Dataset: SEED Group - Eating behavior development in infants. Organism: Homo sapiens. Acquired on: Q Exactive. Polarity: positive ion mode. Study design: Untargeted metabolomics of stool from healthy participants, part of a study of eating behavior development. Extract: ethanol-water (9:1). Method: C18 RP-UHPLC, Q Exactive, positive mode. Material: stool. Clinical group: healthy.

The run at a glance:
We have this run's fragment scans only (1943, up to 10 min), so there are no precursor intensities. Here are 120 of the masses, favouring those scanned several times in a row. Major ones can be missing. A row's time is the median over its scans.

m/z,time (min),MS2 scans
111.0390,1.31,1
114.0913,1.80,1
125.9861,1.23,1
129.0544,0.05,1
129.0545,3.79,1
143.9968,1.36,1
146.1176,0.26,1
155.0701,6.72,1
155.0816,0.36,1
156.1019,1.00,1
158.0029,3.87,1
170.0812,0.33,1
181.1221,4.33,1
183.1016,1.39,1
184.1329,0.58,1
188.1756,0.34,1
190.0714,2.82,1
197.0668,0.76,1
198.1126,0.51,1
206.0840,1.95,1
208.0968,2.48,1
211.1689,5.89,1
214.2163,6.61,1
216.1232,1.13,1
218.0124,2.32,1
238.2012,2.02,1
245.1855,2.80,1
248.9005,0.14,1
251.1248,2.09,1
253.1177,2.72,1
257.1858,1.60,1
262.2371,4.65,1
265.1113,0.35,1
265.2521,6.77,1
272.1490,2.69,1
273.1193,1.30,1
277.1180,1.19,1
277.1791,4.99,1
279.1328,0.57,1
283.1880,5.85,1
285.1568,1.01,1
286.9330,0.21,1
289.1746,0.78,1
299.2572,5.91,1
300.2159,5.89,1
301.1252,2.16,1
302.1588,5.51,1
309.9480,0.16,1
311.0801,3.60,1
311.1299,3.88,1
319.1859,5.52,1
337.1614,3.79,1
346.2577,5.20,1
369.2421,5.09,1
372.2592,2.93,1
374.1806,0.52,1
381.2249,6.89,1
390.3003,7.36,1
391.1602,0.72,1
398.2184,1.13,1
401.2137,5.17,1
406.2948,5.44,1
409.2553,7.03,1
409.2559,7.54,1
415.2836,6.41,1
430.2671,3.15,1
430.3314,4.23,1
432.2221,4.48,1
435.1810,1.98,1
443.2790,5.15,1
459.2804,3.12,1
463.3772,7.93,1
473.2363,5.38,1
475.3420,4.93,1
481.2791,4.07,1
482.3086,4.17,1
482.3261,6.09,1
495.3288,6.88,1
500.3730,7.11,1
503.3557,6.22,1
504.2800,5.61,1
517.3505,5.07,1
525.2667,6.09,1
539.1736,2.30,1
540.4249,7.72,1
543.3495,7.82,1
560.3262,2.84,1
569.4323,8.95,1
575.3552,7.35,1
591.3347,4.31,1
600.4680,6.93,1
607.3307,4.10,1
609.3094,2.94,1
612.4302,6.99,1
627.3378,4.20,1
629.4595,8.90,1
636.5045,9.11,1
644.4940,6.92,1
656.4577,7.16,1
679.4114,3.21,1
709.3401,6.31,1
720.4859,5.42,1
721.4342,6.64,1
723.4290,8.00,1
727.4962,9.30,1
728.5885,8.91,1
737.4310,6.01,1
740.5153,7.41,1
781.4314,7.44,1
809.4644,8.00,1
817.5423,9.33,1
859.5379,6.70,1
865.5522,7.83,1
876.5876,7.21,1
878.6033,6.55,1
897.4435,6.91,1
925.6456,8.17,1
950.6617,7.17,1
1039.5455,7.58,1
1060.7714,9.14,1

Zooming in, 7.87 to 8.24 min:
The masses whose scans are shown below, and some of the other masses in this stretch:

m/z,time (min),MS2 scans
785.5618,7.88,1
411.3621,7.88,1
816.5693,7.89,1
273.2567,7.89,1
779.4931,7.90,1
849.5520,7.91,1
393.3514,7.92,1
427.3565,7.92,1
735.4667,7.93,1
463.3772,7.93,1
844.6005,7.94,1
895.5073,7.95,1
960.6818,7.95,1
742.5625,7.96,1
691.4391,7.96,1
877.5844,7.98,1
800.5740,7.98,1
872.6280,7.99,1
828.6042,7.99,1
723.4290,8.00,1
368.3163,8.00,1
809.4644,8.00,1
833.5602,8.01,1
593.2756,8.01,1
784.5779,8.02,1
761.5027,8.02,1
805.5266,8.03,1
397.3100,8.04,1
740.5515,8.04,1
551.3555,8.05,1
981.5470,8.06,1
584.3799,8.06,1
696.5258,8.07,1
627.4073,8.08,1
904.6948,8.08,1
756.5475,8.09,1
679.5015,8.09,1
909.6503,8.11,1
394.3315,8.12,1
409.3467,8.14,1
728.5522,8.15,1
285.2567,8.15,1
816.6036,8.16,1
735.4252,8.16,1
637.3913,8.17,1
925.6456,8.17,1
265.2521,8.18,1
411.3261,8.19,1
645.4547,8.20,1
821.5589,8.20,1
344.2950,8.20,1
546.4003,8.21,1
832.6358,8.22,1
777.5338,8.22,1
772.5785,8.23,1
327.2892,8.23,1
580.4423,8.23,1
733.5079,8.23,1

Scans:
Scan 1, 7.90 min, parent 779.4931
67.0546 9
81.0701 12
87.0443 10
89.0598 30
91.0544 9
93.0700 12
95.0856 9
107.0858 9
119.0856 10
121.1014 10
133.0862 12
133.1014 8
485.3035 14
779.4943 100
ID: Small ions: 133.1014 C10H13+, 133.0862 C6H13O3+, 119.0856 C9H11+, 107.0858 C8H11+, 95.0856 C7H11+, 93.0700 C7H9+, 91.0544 C7H7+, 89.0598 C4H9O2+, 87.0443 C4H7O2+, 81.0701 C6H9+, 67.0546 C5H7+. No formula scored well. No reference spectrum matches.

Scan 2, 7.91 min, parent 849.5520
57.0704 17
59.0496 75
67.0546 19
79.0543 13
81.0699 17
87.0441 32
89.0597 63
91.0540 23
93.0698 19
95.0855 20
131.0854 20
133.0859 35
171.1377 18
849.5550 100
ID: Tentatively CCCCCCCCCC(=O)OCCOCCOCCOCCOCCOCCOCCOCCOCCOCCOCCOCCOC(=O)CCCCCCC or a related isomer (C42H82O15, [M+Na]+). This ion alone may not settle the call.
Fragment ions: 57.0704 C4H9+ | 59.0496 C3H7O+ | 67.0546 C5H7+ | 79.0543 C6H7+ | 81.0699 C6H9+ | 87.0441 C4H7O2+ | 89.0597 C4H9O2+ | 91.0540 C7H7+ | 93.0698 C7H9+ | 95.0855 C7H11+ | 131.0854 C10H11+ | 133.0859 C6H13O3+ | 171.1377 C10H19O2+ | 849.5550 C42H82NaO15+ (precursor)

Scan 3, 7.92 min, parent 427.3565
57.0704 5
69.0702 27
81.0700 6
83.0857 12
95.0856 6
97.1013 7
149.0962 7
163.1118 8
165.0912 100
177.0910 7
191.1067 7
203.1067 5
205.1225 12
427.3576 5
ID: Ion C29H47O2+, likely [M+H]+ of C29H46O2; structure open.
Chance of each structure for C29H46O2 [M+H]+: CC(C)=CCCC(C)=CCCC(C)CCCC1(C)CCc2c(C)c(O)c(C)c(C)c2O1: 0.49 | other: 0.51
Fragment ions: 57.0704 C4H9+ | 69.0702 C5H9+ | 81.0700 C6H9+ | 83.0857 C6H11+ | 95.0856 C7H11+ | 97.1013 C7H13+ | 149.0962 C10H13O+ | 163.1118 C11H15O+ | 165.0912 C10H13O2+ | 177.0910 C11H13O2+ | 191.1067 C12H15O2+ | 203.1067 C13H15O2+ | 205.1225 C13H17O2+ | 427.3576 C29H47O2+ (precursor)

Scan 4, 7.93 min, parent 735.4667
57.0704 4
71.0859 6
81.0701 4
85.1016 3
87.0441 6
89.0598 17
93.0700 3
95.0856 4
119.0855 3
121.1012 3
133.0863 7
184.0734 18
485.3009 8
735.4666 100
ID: Small ions: 133.0863 C6H13O3+, 119.0855 C9H11+, 95.0856 C7H11+, 93.0700 C7H9+, 89.0598 C4H9O2+, 87.0441 C4H7O2+, 85.1016 C6H13+, 81.0701 C6H9+, 71.0859 C5H11+, 57.0704 C4H9+. No formula scored well. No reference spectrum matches.

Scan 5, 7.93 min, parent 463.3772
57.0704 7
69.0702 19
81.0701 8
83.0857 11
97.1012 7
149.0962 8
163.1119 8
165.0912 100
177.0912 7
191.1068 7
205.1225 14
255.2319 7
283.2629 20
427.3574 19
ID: Tentatively Cc1c(C)c2c(c(C)c1O)CCC(C)(CCCC(C)CCCC(C)(O)CCCC(C)(C)O)O2 or a related isomer (C29H50O4, [M+H]+).
Chance of each structure for C29H50O4 [M+H]+: Cc1c(C)c2c(c(C)c1O)CCC(C)(CCCC(C)CCCC(C)(O)CCCC(C)(C)O)O2: 0.15 | Cc1c(C)c2c(c(C)c1O)CCC(C)(CCCC(C)CC(O)CC(C)CCCC(C)(C)O)O2: 0.05 | other: 0.80
Fragment ions: 57.0704 C4H9+ | 69.0702 C5H9+ | 81.0701 C6H9+ | 83.0857 C6H11+ | 97.1012 C7H13+ | 149.0962 C10H13O+ | 163.1119 C11H15O+ | 165.0912 C10H13O2+ | 177.0912 C11H13O2+ | 191.1068 C12H15O2+ | 205.1225 C13H17O2+ | 255.2319 C16H31O2+ | 283.2629 C18H35O2+ | 427.3574 C29H47O2+

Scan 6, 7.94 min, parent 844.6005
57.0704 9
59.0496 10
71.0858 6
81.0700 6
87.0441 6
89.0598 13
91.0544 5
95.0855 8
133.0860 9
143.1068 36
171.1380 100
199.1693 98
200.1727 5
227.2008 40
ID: Tentatively CCCCCCCCCC(=O)OCCOCCOCCOCCOCCOCCOCCOCCOCCOCCOCCOCCOC(=O)CCCCCCC or a related isomer (C42H82O15, [M+NH4]+).
Chance of each structure for C42H82O15 [M+NH4]+: CCCCCCCCCC(=O)OCCOCCOCCOCCOCCOCCOCCOCCOCCOCCOCCOCCOC(=O)CCCCCCC: 0.31 | CCCCCCCCCC(=O)OCCOCCOCCOCCOCCOCCOCCOCCOCCOCCOCCOCCOC(=O)C(CC)CCCC: 0.15 | CCCCCCCCCCCC(=O)OCCOCCOCCOCCOCCOCCOCCOCCOCCOCCOCCOCCOC(=O)CCCCC: 0.06 | other: 0.48
Fragment ions: 57.0704 C4H9+ | 59.0496 C3H7O+ | 71.0858 C5H11+ | 81.0700 C6H9+ | 87.0441 C4H7O2+ | 89.0598 C4H9O2+ | 91.0544 C7H7+ | 95.0855 C7H11+ | 133.0860 C6H13O3+ | 143.1068 C8H15O2+ | 171.1380 C10H19O2+ | 199.1693 C12H23O2+ | 227.2008 C14H27O2+

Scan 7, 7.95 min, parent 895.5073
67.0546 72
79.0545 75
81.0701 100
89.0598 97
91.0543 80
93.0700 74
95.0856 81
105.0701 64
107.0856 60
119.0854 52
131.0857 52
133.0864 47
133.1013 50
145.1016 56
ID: Small ions: 145.1016 C11H13+, 133.1013 C10H13+, 133.0864 C6H13O3+, 131.0857 C10H11+, 119.0854 C9H11+, 107.0856 C8H11+, 105.0701 C8H9+, 95.0856 C7H11+, 93.0700 C7H9+, 91.0543 C7H7+, 89.0598 C4H9O2+, 81.0701 C6H9+, 79.0545 C6H7+, 67.0546 C5H7+. No formula scored well. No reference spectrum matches.

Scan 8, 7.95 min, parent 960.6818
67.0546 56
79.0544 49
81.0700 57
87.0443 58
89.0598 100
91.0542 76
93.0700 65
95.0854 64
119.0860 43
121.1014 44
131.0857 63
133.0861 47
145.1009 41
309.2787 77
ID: Ion formula probably C48H98NO17+. This ion alone may not settle the call.
Fragment ions: 67.0546 C5H7+ | 79.0544 C6H7+ | 81.0700 C6H9+ | 87.0443 C4H7O2+ | 89.0598 C4H9O2+ | 91.0542 C7H7+ | 93.0700 C7H9+ | 95.0854 C7H11+ | 119.0860 C9H11+ | 131.0857 C10H11+ | 133.0861 C6H13O3+ | 145.1009 C11H13+ | 309.2787 C20H37O2+

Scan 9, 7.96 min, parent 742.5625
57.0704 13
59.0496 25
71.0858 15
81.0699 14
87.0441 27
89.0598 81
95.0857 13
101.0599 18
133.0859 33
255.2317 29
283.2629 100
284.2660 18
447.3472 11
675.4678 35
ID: Small ions: 101.0599 C5H9O2+, 95.0857 C7H11+, 89.0598 C4H9O2+, 87.0441 C4H7O2+, 81.0699 C6H9+, 71.0858 C5H11+, 59.0496 C3H7O+, 57.0704 C4H9+. No formula scored well. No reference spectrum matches.

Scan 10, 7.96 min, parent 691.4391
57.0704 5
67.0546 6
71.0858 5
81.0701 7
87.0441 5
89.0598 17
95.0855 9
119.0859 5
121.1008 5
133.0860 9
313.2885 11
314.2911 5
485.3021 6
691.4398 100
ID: Small ions: 133.0860 C6H13O3+, 119.0859 C9H11+, 95.0855 C7H11+, 89.0598 C4H9O2+, 87.0441 C4H7O2+, 81.0701 C6H9+, 71.0858 C5H11+, 67.0546 C5H7+, 57.0704 C4H9+. No formula scored well. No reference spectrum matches.

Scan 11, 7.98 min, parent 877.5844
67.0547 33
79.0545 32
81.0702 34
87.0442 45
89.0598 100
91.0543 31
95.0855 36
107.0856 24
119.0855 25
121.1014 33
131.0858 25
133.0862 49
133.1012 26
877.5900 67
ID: Ion formula probably C44H86NaO15+. This ion alone may not settle the call.
Fragment ions: 67.0547 C5H7+ | 79.0545 C6H7+ | 81.0702 C6H9+ | 87.0442 C4H7O2+ | 89.0598 C4H9O2+ | 91.0543 C7H7+ | 95.0855 C7H11+ | 107.0856 C8H11+ | 119.0855 C9H11+ | 131.0858 C10H11+ | 133.0862 C6H13O3+ | 133.1012 C10H13+ | 877.5900 C44H86NaO15+ (precursor)

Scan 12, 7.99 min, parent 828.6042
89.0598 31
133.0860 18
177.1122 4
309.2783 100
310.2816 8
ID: Tentatively CCCCCCCCC=CCCCCCCCC(=O)OCCOCCOCCOCCOCCOCCOCCOCCOCCOCCOCCOCCO or a related isomer (C42H82O14, [M+NH4]+).
Fragment ions: 89.0598 C4H9O2+ | 133.0860 C6H13O3+ | 177.1122 C8H17O4+ | 309.2783 C20H37O2+

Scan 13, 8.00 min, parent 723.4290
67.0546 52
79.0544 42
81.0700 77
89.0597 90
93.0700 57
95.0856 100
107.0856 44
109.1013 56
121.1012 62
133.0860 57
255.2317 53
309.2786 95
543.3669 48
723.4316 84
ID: Ion formula probably C39H63O12+. This scan alone may not settle the call.
Fragment ions: 67.0546 C5H7+ | 79.0544 C6H7+ | 81.0700 C6H9+ | 89.0597 C4H9O2+ | 93.0700 C7H9+ | 95.0856 C7H11+ | 107.0856 C8H11+ | 109.1013 C8H13+ | 133.0860 C6H13O3+ | 255.2317 C16H31O2+ | 309.2786 C20H37O2+ | 543.3669 C33H51O6+ | 723.4316 C39H63O12+ (precursor)

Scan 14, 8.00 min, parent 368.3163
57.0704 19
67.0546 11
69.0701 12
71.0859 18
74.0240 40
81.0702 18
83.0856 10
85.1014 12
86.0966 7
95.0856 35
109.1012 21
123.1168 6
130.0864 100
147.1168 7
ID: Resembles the [M+H]+ spectrum of C16-HSL (CCCCCCCCCCCCCCCC(=O)NC1CCOC1=O, m/z 340.2846); the precursor differs by +C2H4. Formula C22H41NO3, [M+H]+. The scaffold is a hypothesis.
Fragment ions: 57.0704 C4H9+ | 67.0546 C5H7+ | 69.0701 C5H9+ | 71.0859 C5H11+ | 74.0240 C2H4NO2+ | 81.0702 C6H9+ | 83.0856 C6H11+ | 85.1014 C6H13+ | 95.0856 C7H11+ | 109.1012 C8H13+ | 123.1168 C9H15+ | 130.0864 C6H12NO2+

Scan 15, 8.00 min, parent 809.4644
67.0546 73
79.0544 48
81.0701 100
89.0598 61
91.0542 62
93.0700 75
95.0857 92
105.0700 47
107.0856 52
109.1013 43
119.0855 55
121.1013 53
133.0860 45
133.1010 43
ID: Small ions: 133.1010 C10H13+, 133.0860 C6H13O3+, 119.0855 C9H11+, 109.1013 C8H13+, 107.0856 C8H11+, 105.0700 C8H9+, 95.0857 C7H11+, 93.0700 C7H9+, 91.0542 C7H7+, 89.0598 C4H9O2+, 81.0701 C6H9+, 79.0544 C6H7+, 67.0546 C5H7+. No formula scored well. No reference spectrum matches.

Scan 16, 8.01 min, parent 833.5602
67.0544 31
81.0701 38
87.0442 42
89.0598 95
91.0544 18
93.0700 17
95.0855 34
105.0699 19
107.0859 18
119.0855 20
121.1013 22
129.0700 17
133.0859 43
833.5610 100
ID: Appears at about the same time as scan 12, and together they fit one molecule, C42H82O14, as [M+NH4]+ there and [M+Na]+ here. The ion is then C42H82NaO14+.
Fragment ions: 67.0544 C5H7+ | 81.0701 C6H9+ | 87.0442 C4H7O2+ | 89.0598 C4H9O2+ | 91.0544 C7H7+ | 93.0700 C7H9+ | 95.0855 C7H11+ | 105.0699 C8H9+ | 107.0859 C8H11+ | 119.0855 C9H11+ | 129.0700 C10H9+ | 133.0859 C6H13O3+ | 833.5610 C42H82NaO14+ (precursor)

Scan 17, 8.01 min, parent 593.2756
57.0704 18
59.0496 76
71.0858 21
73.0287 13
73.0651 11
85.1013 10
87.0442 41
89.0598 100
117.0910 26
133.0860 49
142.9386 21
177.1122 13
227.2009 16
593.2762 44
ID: Small ions: 133.0860 C6H13O3+, 89.0598 C4H9O2+, 87.0442 C4H7O2+, 85.1013 C6H13+, 73.0651 C4H9O+, 73.0287 C3H5O2+, 71.0858 C5H11+, 59.0496 C3H7O+, 57.0704 C4H9+. Candidate ion formulas, none certain: C34H41O9+ 0.29. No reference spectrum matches.

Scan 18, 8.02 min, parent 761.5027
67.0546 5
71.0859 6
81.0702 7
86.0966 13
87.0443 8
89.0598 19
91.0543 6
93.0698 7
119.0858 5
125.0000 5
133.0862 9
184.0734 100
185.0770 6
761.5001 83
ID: Small ions: 133.0862 C6H13O3+, 119.0858 C9H11+, 93.0698 C7H9+, 91.0543 C7H7+, 89.0598 C4H9O2+, 87.0443 C4H7O2+, 86.0966 C5H12N+, 81.0702 C6H9+, 71.0859 C5H11+, 67.0546 C5H7+. No formula scored well. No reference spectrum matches.

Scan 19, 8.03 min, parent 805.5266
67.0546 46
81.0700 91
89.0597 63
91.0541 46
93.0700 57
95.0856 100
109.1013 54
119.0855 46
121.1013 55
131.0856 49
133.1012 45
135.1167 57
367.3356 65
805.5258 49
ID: Tentatively CCCCCCCCCCCC(=O)OCCOCCOCCOCCOCCOCCOCCOCCOCCOCCOCCOC(=O)CCCCC or a related isomer (C40H78O14, [M+Na]+). This ion alone may not settle the call.
Fragment ions: 67.0546 C5H7+ | 81.0700 C6H9+ | 89.0597 C4H9O2+ | 91.0541 C7H7+ | 93.0700 C7H9+ | 95.0856 C7H11+ | 109.1013 C8H13+ | 119.0855 C9H11+ | 131.0856 C10H11+ | 133.1012 C10H13+ | 135.1167 C10H15+ | 367.3356 C27H43+ | 805.5258 C40H78NaO14+ (precursor)

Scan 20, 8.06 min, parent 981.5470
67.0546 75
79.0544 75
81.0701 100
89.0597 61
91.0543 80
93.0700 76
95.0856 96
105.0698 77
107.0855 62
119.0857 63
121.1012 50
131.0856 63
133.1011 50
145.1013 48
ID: Small ions: 145.1013 C11H13+, 133.1011 C10H13+, 131.0856 C10H11+, 119.0857 C9H11+, 107.0855 C8H11+, 105.0698 C8H9+, 95.0856 C7H11+, 93.0700 C7H9+, 91.0543 C7H7+, 89.0597 C4H9O2+, 81.0701 C6H9+, 79.0544 C6H7+, 67.0546 C5H7+. No formula scored well. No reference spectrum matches.

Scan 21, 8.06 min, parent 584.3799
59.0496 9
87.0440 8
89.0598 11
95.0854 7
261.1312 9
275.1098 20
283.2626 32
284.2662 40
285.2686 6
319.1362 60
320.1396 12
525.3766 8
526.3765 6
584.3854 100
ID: Small ions: 95.0854 C7H11+, 89.0598 C4H9O2+, 87.0440 C4H7O2+, 59.0496 C3H7O+. No formula scored well. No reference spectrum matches.

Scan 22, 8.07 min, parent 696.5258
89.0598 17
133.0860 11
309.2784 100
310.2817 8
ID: Tentatively CCCCCCCCC=CCCCCCCCC(=O)OCCOCCOCCOCCOCCOCCOCCOCCOCCO or a related isomer (C36H70O11, [M+NH4]+).
Fragment ions: 89.0598 C4H9O2+ | 133.0860 C6H13O3+ | 309.2784 C20H37O2+

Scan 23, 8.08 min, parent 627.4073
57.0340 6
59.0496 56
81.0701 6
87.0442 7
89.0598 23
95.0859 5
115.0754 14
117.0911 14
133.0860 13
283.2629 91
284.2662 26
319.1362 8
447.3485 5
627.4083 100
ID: Ion formula probably C32H60NaO10+.
Chance of each structure for C32H60O10 [M+Na]+: Tween 80, CCCCCCCCC=CCCCCCCCC(=O)OCCOCC(OCCO)C1OCC(OCCO)C1OCCO: 0.14 | CCCCCCCCC=CCCCCCCCC(=O)OCCOCCOCCOCCOCCOCCOCC(=O)O (in silico): 0.03 | other: 0.83
Fragment ions: 57.0340 C3H5O+ | 59.0496 C3H7O+ | 81.0701 C6H9+ | 87.0442 C4H7O2+ | 89.0598 C4H9O2+ | 95.0859 C7H11+ | 115.0754 C6H11O2+ | 117.0911 C6H13O2+ | 133.0860 C6H13O3+ | 283.2629 C18H35O2+ | 319.1362 C12H24NaO8+ | 627.4083 C32H60NaO10+ (precursor)

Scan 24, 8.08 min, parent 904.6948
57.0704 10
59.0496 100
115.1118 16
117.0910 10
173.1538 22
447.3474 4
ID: Ion formula probably C46H98NO15+.
Fragment ions: 57.0704 C4H9+ | 59.0496 C3H7O+ | 115.1118 C7H15O+ | 117.0910 C6H13O2+ | 173.1538 C10H21O2+ | 447.3474 C28H47O4+

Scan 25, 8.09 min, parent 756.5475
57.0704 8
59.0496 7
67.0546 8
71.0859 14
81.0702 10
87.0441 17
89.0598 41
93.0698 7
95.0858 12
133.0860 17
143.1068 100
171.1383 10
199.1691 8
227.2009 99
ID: Likely CCCCCCCCCCCC(=O)OCCOCCOCCOCCOCCOCCOCCOCCOCCOCCOC(=O)CCCCC or a close isomer (C38H74O13, [M+NH4]+). Class: Glycerolipids.
Fragment ions: 57.0704 C4H9+ | 59.0496 C3H7O+ | 67.0546 C5H7+ | 71.0859 C5H11+ | 81.0702 C6H9+ | 87.0441 C4H7O2+ | 89.0598 C4H9O2+ | 93.0698 C7H9+ | 95.0858 C7H11+ | 133.0860 C6H13O3+ | 143.1068 C8H15O2+ | 171.1383 C10H19O2+ | 199.1691 C12H23O2+ | 227.2009 C14H27O2+

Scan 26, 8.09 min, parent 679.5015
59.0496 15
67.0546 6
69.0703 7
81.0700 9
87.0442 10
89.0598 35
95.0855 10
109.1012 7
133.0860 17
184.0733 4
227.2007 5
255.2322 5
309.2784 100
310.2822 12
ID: Comes out with scan 22, and together they fit one molecule, C36H70O11, as [M+NH4]+ there and [M+H]+ here. Tentatively CCCCCCCCC=CCCCCCCCC(=O)OCCOCCOCCOCCOCCOCCOCCOCCOCCO or a related isomer (C36H70O11, [M+H]+).
Fragment ions: 59.0496 C3H7O+ | 67.0546 C5H7+ | 69.0703 C5H9+ | 81.0700 C6H9+ | 87.0442 C4H7O2+ | 89.0598 C4H9O2+ | 95.0855 C7H11+ | 109.1012 C8H13+ | 133.0860 C6H13O3+ | 227.2007 C14H27O2+ | 255.2322 C16H31O2+ | 309.2784 C20H37O2+

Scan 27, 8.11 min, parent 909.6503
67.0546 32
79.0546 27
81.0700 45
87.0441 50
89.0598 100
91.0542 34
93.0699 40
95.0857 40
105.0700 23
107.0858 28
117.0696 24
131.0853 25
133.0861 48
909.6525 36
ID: Small ions: 133.0861 C6H13O3+, 131.0853 C10H11+, 117.0696 C9H9+, 107.0858 C8H11+, 105.0700 C8H9+, 95.0857 C7H11+, 93.0699 C7H9+, 91.0542 C7H7+, 89.0598 C4H9O2+, 87.0441 C4H7O2+, 81.0700 C6H9+, 79.0546 C6H7+, 67.0546 C5H7+. No formula scored well. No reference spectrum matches.

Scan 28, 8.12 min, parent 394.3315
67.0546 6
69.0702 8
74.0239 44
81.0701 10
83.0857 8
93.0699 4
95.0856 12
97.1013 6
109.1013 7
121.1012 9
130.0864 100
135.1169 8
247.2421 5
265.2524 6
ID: Ion C24H44NO3+, likely [M+H]+ of C24H43NO3; structure open.
Chance of each structure for C24H43NO3 [M+H]+: CCCCCCCCC=CCCCCCCCC(=O)NC1C(=O)OC(C)C1C (in silico): 0.09 | CCCCCCCCC=CCCCCCCCC(=O)NC1CC(C)(C)OC1=O (in silico): 0.03 | other: 0.88
Fragment ions: 67.0546 C5H7+ | 69.0702 C5H9+ | 74.0239 C2H4NO2+ | 81.0701 C6H9+ | 83.0857 C6H11+ | 93.0699 C7H9+ | 95.0856 C7H11+ | 97.1013 C7H13+ | 109.1013 C8H13+ | 130.0864 C6H12NO2+ | 135.1169 C10H15+ | 247.2421 C18H31+ | 265.2524 C18H33O+

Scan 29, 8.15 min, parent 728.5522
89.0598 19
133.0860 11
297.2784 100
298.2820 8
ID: Ion C37H78NO12+, likely [M+NH4]+ of C37H74O12; structure open.
Chance of each structure for C37H74O12 [M+NH4]+: CCCCCCCCCCCCCCCCC(=O)OCCOCCOCCOCCOCCOCCOCCOCCOCCOCCO (in silico): 0.19 | other: 0.81
Fragment ions: 89.0598 C4H9O2+ | 133.0860 C6H13O3+ | 297.2784 C19H37O2+

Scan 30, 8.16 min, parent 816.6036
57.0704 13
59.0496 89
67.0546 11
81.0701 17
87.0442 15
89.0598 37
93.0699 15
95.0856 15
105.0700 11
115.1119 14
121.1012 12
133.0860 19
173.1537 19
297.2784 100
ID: Ion C41H86NO14+, likely [M+NH4]+ of C41H82O14; structure open.
Chance of each structure for C41H82O14 [M+NH4]+: CCCCCCCCCCCCCCCCC(=O)OCCOCCOCCOCCOCCOCCOCCOCCOCCOCCOCCOCCO (in silico): 0.13 | other: 0.87
Fragment ions: 57.0704 C4H9+ | 59.0496 C3H7O+ | 67.0546 C5H7+ | 81.0701 C6H9+ | 87.0442 C4H7O2+ | 89.0598 C4H9O2+ | 93.0699 C7H9+ | 95.0856 C7H11+ | 105.0700 C8H9+ | 115.1119 C7H15O+ | 133.0860 C6H13O3+ | 173.1537 C10H21O2+ | 297.2784 C19H37O2+

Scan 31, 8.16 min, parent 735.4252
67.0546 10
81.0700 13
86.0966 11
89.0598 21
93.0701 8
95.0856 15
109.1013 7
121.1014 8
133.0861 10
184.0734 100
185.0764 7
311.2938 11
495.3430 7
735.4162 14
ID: Small ions: 133.0861 C6H13O3+, 109.1013 C8H13+, 95.0856 C7H11+, 93.0701 C7H9+, 89.0598 C4H9O2+, 86.0966 C5H12N+, 81.0700 C6H9+, 67.0546 C5H7+. No formula scored well. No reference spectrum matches.

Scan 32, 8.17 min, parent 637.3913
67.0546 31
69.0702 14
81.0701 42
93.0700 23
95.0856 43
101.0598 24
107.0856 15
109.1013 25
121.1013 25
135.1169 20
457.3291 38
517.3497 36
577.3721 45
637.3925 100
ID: Ion formula probably C33H58NaO10+.
Fragment ions: 67.0546 C5H7+ | 69.0702 C5H9+ | 81.0701 C6H9+ | 93.0700 C7H9+ | 95.0856 C7H11+ | 101.0598 C5H9O2+ | 107.0856 C8H11+ | 109.1013 C8H13+ | 135.1169 C10H15+ | 457.3291 C27H46NaO4+ | 577.3721 C31H54NaO8+ | 637.3925 C33H58NaO10+ (precursor)

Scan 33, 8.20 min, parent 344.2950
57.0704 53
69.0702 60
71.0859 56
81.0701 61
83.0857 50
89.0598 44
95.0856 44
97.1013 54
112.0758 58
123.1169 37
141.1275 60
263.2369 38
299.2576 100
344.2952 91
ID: Small ions: 141.1275 C9H17O+, 123.1169 C9H15+, 112.0758 C6H10NO+, 97.1013 C7H13+, 95.0856 C7H11+, 89.0598 C4H9O2+, 83.0857 C6H11+, 81.0701 C6H9+, 71.0859 C5H11+, 69.0702 C5H9+, 57.0704 C4H9+. No formula scored well. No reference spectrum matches.

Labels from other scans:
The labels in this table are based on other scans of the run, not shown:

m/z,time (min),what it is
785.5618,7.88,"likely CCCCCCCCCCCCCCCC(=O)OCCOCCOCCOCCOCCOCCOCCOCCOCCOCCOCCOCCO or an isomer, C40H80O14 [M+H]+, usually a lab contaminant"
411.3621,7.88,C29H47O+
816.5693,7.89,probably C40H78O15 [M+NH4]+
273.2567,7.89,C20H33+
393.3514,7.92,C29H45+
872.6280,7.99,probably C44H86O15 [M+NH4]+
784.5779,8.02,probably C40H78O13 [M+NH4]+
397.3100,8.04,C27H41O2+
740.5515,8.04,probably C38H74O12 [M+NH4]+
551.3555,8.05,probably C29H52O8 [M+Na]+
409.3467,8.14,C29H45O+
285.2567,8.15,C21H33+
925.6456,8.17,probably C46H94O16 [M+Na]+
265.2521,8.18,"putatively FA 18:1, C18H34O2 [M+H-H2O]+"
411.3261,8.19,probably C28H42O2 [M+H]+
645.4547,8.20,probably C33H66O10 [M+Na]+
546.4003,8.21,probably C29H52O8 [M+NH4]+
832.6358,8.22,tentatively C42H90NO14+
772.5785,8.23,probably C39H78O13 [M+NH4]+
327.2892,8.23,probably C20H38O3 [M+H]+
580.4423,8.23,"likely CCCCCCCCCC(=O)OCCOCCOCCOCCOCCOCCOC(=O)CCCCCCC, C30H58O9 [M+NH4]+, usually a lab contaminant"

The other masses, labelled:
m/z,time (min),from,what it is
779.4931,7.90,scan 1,unlabelled
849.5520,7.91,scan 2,"tentatively CCCCCCCCCC(=O)OCCOCCOCCOCCOCCOCCOCCOCCOCCOCCOCCOCCOC(=O)CCCCCCC or an isomer, C42H82O15 [M+Na]+, usually a lab contaminant"
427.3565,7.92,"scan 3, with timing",probably [M+H-2H2O]+ of the molecule that gives 463.3772 (C29H50O4)
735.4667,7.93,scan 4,unlabelled
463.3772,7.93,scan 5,"tentatively Cc1c(C)c2c(c(C)c1O)CCC(C)(CCCC(C)CCCC(C)(O)CCCC(C)(C)O)O2 or an isomer, C29H50O4 [M+H]+"
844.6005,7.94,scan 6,"tentatively CCCCCCCCCC(=O)OCCOCCOCCOCCOCCOCCOCCOCCOCCOCCOCCOCCOC(=O)CCCCCCC or an isomer, C42H82O15 [M+NH4]+, usually a lab contaminant"
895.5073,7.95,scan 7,unlabelled
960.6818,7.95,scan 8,tentatively C48H98NO17+
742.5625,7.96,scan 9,unlabelled
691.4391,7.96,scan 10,unlabelled
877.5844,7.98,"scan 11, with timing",probably [M+Na]+ of the molecule that gives 872.6280 (C44H86O15)
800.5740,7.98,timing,"probably [M+NH4]+ of the molecule that gives 805.5266 (C40H78O14), usually a lab contaminant"
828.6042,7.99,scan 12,"tentatively CCCCCCCCC=CCCCCCCCC(=O)OCCOCCOCCOCCOCCOCCOCCOCCOCCOCCOCCOCCO or an isomer, C42H82O14 [M+NH4]+, usually a lab contaminant"
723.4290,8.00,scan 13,tentatively C39H63O12+
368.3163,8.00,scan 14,probably C22H41NO3 [M+H]+
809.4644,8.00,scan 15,unlabelled
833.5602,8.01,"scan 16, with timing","probably [M+Na]+ of the molecule that gives 828.6042 (C42H82O14), usually a lab contaminant"
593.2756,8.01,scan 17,unlabelled
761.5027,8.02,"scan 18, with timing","probably [M+Na]+ of the molecule that gives 756.5475 (C38H74O13), usually a lab contaminant"
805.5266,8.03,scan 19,"tentatively CCCCCCCCCCCC(=O)OCCOCCOCCOCCOCCOCCOCCOCCOCCOCCOCCOC(=O)CCCCC or an isomer, C40H78O14 [M+Na]+, usually a lab contaminant"
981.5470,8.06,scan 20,unlabelled
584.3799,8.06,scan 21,unlabelled
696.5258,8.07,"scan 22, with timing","probably [M+NH4]+ of the molecule that gives 679.5015 (C36H70O11), usually a lab contaminant"
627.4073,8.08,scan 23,tentatively C32H60NaO10+
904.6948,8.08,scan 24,tentatively C46H98NO15+
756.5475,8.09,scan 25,"likely CCCCCCCCCCCC(=O)OCCOCCOCCOCCOCCOCCOCCOCCOCCOCCOC(=O)CCCCC or an isomer, C38H74O13 [M+NH4]+, usually a lab contaminant"
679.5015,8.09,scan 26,"tentatively CCCCCCCCC=CCCCCCCCC(=O)OCCOCCOCCOCCOCCOCCOCCOCCOCCO or an isomer, C36H70O11 [M+H]+, usually a lab contaminant"
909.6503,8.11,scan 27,unlabelled
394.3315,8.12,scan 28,probably C24H43NO3 [M+H]+
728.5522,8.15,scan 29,probably C37H74O12 [M+NH4]+
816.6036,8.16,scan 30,probably C41H82O14 [M+NH4]+
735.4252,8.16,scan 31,unlabelled
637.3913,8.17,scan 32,tentatively C33H58NaO10+
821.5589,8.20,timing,probably [M+Na]+ of the molecule that gives 816.6036 (C41H82O14)
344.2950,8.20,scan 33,unlabelled
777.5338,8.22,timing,probably [M+Na]+ of the molecule that gives 772.5785 (C39H78O13)
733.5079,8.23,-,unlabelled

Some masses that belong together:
- At 7.93 min, 2 masses probably come from one molecule, tentatively Cc1c(C)c2c(c(C)c1O)CCC(C)(CCCC(C)CCCC(C)(O)CCCC(C)(C)O)O2 or an isomer (C29H50O4): 463.3772 [M+H]+ and 427.3565 [M+H-2H2O]+.
- At 7.99 min, 2 masses probably come from one molecule, C44H86O15: 872.6280 [M+NH4]+ and 877.5844 [M+Na]+.
- At 7.99 min, 2 masses probably come from one molecule, tentatively CCCCCCCCC=CCCCCCCCC(=O)OCCOCCOCCOCCOCCOCCOCCOCCOCCOCCOCCOCCO or an isomer (C42H82O14), usually a lab contaminant: 828.6042 [M+NH4]+ and 833.5602 [M+Na]+.
- At 8.03 min, 2 masses probably come from one molecule, tentatively CCCCCCCCCCCC(=O)OCCOCCOCCOCCOCCOCCOCCOCCOCCOCCOCCOC(=O)CCCCC or an isomer (C40H78O14), usually a lab contaminant: 805.5266 [M+Na]+ and 800.5740 [M+NH4]+.
- At 8.09 min, 2 masses probably come from one molecule, likely CCCCCCCCCCCC(=O)OCCOCCOCCOCCOCCOCCOCCOCCOCCOCCOC(=O)CCCCC or an isomer (C38H74O13), usually a lab contaminant: 756.5475 [M+NH4]+ and 761.5027 [M+Na]+.
- At 8.09 min, 2 masses probably come from one molecule, tentatively CCCCCCCCC=CCCCCCCCC(=O)OCCOCCOCCOCCOCCOCCOCCOCCOCCO or an isomer (C36H70O11), usually a lab contaminant: 679.5015 [M+H]+ and 696.5258 [M+NH4]+.
- At 8.16 min, 2 masses probably come from one molecule, C41H82O14: 816.6036 [M+NH4]+ and 821.5589 [M+Na]+.
- At 8.23 min, 2 masses probably come from one molecule, C39H78O13: 772.5785 [M+NH4]+ and 777.5338 [M+Na]+.